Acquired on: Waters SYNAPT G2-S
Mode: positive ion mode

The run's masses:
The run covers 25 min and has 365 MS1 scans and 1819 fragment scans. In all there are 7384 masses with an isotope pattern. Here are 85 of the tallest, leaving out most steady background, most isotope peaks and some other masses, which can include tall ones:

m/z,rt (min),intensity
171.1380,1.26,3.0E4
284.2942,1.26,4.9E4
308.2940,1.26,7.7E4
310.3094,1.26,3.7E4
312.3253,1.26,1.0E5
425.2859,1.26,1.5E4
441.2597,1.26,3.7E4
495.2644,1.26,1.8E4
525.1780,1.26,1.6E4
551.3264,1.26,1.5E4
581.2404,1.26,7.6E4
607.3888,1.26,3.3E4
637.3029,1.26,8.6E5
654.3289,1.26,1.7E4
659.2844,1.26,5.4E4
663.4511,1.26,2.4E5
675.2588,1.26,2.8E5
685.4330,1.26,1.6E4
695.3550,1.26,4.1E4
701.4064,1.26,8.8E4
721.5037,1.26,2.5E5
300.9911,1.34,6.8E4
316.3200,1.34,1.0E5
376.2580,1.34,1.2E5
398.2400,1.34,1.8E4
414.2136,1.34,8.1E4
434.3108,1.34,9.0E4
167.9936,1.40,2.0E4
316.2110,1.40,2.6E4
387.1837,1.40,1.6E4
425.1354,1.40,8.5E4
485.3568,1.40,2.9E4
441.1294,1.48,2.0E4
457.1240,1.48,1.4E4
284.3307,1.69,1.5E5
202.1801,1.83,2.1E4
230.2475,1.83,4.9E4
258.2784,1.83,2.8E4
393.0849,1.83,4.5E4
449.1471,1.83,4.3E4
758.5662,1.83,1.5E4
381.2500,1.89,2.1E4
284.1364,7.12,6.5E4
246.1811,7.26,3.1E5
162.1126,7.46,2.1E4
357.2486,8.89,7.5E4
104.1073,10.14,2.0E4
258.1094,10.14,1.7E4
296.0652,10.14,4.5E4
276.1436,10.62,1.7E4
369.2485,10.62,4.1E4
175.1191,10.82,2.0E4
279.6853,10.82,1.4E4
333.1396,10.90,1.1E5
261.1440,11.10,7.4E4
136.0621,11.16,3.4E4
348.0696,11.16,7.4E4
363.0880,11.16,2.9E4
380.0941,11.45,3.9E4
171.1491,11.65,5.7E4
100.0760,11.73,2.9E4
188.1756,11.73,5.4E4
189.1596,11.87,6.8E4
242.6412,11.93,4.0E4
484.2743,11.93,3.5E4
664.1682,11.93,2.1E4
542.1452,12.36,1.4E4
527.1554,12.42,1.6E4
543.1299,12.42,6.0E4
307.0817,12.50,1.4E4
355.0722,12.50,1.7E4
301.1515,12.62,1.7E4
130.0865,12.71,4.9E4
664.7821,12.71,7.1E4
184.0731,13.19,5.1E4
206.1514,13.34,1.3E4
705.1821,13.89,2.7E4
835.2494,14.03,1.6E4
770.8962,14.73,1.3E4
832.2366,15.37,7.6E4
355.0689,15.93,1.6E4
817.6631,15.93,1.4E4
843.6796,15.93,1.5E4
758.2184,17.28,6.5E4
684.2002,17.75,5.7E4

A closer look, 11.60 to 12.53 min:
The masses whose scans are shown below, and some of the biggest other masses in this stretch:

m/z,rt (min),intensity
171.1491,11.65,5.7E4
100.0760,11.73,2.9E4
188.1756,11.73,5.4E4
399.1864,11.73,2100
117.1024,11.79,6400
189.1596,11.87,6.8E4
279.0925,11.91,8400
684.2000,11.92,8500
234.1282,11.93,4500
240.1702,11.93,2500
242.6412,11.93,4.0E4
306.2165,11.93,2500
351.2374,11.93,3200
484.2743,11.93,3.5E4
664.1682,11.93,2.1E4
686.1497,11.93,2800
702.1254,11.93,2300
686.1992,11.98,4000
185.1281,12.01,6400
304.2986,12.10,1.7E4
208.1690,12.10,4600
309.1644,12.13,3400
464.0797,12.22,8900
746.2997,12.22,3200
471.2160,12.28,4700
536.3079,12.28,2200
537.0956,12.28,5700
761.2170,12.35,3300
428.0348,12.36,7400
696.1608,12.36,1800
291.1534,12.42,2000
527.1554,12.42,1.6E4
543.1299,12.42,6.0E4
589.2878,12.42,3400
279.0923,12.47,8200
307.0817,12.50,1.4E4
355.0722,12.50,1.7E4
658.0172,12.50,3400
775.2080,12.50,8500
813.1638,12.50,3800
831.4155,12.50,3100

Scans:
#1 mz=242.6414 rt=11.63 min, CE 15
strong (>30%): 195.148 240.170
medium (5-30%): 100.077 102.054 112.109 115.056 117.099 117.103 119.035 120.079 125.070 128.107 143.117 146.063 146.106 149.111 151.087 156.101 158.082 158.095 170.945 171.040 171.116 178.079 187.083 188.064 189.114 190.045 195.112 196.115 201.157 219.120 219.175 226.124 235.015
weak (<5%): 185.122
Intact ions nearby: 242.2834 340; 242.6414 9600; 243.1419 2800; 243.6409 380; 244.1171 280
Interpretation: No annotation.

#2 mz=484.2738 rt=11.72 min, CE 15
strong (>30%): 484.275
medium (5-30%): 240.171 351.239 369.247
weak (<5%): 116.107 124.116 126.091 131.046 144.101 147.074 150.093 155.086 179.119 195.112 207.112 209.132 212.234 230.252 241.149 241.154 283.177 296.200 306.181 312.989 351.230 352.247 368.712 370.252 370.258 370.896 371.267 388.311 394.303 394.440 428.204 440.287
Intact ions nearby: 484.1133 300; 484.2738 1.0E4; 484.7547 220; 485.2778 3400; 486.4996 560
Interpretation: By mass alone: 155.086 C12H11+, 126.091 C7H12NO+, 116.107 C6H14NO+.

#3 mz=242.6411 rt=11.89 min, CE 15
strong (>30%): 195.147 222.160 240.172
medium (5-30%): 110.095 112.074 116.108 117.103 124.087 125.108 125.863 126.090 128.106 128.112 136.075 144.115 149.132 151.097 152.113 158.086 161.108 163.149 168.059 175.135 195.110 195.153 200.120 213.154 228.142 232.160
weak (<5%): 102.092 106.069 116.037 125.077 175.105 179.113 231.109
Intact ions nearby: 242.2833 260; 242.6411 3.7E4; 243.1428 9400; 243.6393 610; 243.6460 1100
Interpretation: Likely multiply charged ion. This ion alone may not settle the call.

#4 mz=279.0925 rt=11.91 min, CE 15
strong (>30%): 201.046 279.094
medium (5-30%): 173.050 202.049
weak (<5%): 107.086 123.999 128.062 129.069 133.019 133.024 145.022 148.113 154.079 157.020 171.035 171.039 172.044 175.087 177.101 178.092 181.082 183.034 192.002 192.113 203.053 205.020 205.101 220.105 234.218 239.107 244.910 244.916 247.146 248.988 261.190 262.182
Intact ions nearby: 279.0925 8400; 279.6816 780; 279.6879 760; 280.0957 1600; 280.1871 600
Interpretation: Ion formula probably C18H16OP+. This spectrum alone may not be enough to confirm it.
Peaks:
201.046 C12H10OP+ (C6H6 lost)
279.094 precursor
Ranked candidates for C18H15OP [M+H]+:
Triphenylphosphine oxide, O=P(c1ccccc1)(c1ccccc1)c1ccccc1 0.40
something else 0.60

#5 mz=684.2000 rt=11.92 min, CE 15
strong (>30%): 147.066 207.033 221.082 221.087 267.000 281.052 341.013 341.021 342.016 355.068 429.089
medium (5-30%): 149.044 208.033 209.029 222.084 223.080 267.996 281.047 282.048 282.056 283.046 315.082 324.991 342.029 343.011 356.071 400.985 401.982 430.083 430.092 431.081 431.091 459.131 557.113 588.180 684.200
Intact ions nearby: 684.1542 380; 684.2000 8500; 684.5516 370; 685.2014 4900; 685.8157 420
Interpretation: By mass alone: 147.066 C6H11O4+.

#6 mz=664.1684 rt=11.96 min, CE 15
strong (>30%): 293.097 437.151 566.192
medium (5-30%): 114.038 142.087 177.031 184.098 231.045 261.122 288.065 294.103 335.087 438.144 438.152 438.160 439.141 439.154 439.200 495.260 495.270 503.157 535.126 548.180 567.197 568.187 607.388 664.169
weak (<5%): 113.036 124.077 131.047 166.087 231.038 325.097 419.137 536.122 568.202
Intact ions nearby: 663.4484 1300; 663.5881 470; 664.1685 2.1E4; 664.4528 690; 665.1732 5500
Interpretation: Neutral losses: H3PO4 to 566.192, C5H7NO3 to 535.126.

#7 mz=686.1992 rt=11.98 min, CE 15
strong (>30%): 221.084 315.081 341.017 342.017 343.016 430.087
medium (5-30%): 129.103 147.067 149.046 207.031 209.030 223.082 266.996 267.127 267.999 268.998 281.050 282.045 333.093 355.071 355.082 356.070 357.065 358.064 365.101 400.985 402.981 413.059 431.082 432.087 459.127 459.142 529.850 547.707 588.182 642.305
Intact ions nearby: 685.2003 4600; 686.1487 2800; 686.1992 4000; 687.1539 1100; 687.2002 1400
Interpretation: By mass alone: 149.046 C6H5N4O+, 147.067 C7H7N4+. The spectrum may be mixed.

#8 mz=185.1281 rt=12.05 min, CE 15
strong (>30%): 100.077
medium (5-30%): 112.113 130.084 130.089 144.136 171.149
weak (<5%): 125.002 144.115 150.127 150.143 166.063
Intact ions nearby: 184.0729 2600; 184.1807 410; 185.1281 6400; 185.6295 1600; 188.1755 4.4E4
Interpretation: Likely multiply charged ion. This ion alone may not settle the call.

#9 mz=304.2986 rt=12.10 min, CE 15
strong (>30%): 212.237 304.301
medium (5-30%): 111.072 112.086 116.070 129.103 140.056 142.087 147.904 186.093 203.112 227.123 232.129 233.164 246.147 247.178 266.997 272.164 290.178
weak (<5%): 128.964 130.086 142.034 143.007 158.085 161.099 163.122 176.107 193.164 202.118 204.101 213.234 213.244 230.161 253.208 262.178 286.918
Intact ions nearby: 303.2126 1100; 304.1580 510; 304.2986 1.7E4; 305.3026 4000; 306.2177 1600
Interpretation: [M]+ of C21H38N; a weak lead is Benzododecinium, CCCCCCCCCCCC[N+](C)(C)Cc1ccccc1 or something close to it. A better scan would help confirm this.
Peaks:
212.237 C14H30N+ (C7H8 lost)
304.301 precursor
Ranked candidates for C21H38N [M]+:
Benzododecinium, CCCCCCCCCCCC[N+](C)(C)Cc1ccccc1 0.24
something else 0.76

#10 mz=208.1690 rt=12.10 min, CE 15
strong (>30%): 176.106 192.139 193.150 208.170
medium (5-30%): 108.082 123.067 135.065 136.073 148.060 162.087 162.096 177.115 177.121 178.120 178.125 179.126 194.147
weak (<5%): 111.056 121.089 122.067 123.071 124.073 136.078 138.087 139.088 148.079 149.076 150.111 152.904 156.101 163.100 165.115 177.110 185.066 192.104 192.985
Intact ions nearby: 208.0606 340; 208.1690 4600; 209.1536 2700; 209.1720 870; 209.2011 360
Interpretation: Ion formula probably C13H22NO+. A better scan would help confirm this.

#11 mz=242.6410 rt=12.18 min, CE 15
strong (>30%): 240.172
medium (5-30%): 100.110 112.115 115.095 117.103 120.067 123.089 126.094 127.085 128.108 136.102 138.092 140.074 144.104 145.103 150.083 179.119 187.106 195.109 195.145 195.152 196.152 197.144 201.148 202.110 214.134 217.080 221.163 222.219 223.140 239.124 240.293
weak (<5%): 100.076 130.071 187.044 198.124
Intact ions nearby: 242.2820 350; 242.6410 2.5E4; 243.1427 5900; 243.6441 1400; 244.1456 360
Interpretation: No annotation.

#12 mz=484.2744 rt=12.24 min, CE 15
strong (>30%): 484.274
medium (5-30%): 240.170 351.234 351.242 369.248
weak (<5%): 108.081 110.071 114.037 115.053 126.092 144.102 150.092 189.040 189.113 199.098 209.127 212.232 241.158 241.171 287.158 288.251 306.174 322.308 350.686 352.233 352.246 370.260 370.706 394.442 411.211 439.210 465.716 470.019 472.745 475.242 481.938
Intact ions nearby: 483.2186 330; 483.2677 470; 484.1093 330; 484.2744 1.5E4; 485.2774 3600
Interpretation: By mass alone: 144.102 C7H14NO2+, 110.071 C5H8N3+, 108.081 C7H10N+.

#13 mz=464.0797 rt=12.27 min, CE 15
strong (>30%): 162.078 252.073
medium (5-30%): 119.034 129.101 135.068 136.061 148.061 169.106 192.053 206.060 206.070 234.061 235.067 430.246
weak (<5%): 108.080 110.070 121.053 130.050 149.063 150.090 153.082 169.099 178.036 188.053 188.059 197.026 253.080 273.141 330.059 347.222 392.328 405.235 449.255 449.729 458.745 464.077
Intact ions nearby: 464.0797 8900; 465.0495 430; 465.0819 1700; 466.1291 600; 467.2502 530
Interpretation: [M+H]+ of C14H18N5O11P; best candidate, uncertain: N(6)-(1,2-dicarboxyethyl)-AMP, O=C(O)CC(Nc1ncnc2c1ncn2C1OC(COP(=O)(O)O)C(O)C1O)C(=O)O. Likely class: Purine nucleotides.
Peaks:
108.080 C7H10N+
136.061 C4H10NO4+
148.061 C6H6N5+
192.053 C5H11N3O3P+
234.061 C8H12NO7+
252.073 C9H10N5O4+
464.077 precursor
Ranked candidates for C14H18N5O11P [M+H]+:
N(6)-(1,2-dicarboxyethyl)-AMP, O=C(O)CC(Nc1ncnc2c1ncn2C1OC(COP(=O)(O)O)C(O)C1O)C(=O)O 0.65
something else 0.35

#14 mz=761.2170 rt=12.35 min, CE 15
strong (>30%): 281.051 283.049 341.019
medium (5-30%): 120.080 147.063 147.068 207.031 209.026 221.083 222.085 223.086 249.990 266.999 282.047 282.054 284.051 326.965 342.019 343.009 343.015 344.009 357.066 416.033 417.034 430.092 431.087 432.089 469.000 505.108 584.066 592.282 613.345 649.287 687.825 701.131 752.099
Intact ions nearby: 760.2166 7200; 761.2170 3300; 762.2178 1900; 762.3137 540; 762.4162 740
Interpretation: Likely siloxane background ion. A better scan would help confirm this. The spectrum may be mixed.

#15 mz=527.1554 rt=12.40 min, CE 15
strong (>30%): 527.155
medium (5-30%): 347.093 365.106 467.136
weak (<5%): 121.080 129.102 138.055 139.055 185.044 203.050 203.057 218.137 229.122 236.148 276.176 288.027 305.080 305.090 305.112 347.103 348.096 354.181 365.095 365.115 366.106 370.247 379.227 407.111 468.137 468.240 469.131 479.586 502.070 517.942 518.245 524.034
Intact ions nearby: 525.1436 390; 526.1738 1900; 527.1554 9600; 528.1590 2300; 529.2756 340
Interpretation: Neutral losses: C2H4O2 to 467.136, C6H12O6 to 347.093. By mass alone: 138.055 C7H8NO2+, 129.102 C6H13N2O+.

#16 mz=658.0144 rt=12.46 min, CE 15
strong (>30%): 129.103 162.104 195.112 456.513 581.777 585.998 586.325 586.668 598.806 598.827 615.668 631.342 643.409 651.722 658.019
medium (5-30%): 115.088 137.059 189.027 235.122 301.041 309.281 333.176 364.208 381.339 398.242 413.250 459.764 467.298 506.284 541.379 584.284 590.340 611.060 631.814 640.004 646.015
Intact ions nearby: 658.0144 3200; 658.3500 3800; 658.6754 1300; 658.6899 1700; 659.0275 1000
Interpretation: By mass alone: 129.103 C6H13N2O+. The spectrum may be mixed.

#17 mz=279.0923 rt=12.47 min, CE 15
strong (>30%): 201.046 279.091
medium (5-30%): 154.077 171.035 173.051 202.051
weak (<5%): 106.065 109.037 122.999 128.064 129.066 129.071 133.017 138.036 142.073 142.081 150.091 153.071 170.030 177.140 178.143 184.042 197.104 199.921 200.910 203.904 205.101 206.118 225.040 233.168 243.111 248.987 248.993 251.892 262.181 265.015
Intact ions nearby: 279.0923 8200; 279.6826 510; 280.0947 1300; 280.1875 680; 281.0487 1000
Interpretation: Neutral losses: C6H6 to 201.046. Candidate ion formulas, none certain: C10H20N2O3PS+, score 0.12.

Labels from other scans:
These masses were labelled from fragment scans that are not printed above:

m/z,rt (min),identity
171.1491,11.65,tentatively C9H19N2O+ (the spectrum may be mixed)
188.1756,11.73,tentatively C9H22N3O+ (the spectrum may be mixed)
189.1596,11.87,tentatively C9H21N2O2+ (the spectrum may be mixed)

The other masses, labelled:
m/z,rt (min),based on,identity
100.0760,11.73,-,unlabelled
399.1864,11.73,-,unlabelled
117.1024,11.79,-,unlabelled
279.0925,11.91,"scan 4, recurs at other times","tentatively C18H16OP+ (perhaps background, or a peak's tail)"
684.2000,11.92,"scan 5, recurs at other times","unlabelled (perhaps background, or a peak's tail)"
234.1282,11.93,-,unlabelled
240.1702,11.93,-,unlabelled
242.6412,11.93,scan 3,probably a multiply charged ion
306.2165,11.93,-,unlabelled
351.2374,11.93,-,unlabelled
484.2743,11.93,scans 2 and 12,unlabelled
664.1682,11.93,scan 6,unlabelled
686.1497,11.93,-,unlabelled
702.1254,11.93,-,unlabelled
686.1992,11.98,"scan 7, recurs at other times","unlabelled (perhaps background, or a peak's tail)"
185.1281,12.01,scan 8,probably a multiply charged ion
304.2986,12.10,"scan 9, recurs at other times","tentatively Benzododecinium or an isomer, C21H38N [M]+, usually a lab contaminant (perhaps background, or a peak's tail)"
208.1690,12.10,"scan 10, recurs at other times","tentatively C13H22NO+ (perhaps background, or a peak's tail)"
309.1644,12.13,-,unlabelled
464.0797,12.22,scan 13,"tentatively N(6)-(1,2-dicarboxyethyl)-AMP, C14H18N5O11P [M+H]+"
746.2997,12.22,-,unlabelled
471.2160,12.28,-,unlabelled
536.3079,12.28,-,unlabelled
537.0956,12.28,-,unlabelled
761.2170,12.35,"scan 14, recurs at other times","probably a siloxane background ion (perhaps background, or a peak's tail)"
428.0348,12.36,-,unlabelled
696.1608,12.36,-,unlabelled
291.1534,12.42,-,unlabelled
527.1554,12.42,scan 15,unlabelled
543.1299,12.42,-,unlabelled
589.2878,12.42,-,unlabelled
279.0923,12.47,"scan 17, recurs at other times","unlabelled (perhaps background, or a peak's tail)"
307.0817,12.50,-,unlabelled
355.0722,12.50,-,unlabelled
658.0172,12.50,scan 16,unlabelled
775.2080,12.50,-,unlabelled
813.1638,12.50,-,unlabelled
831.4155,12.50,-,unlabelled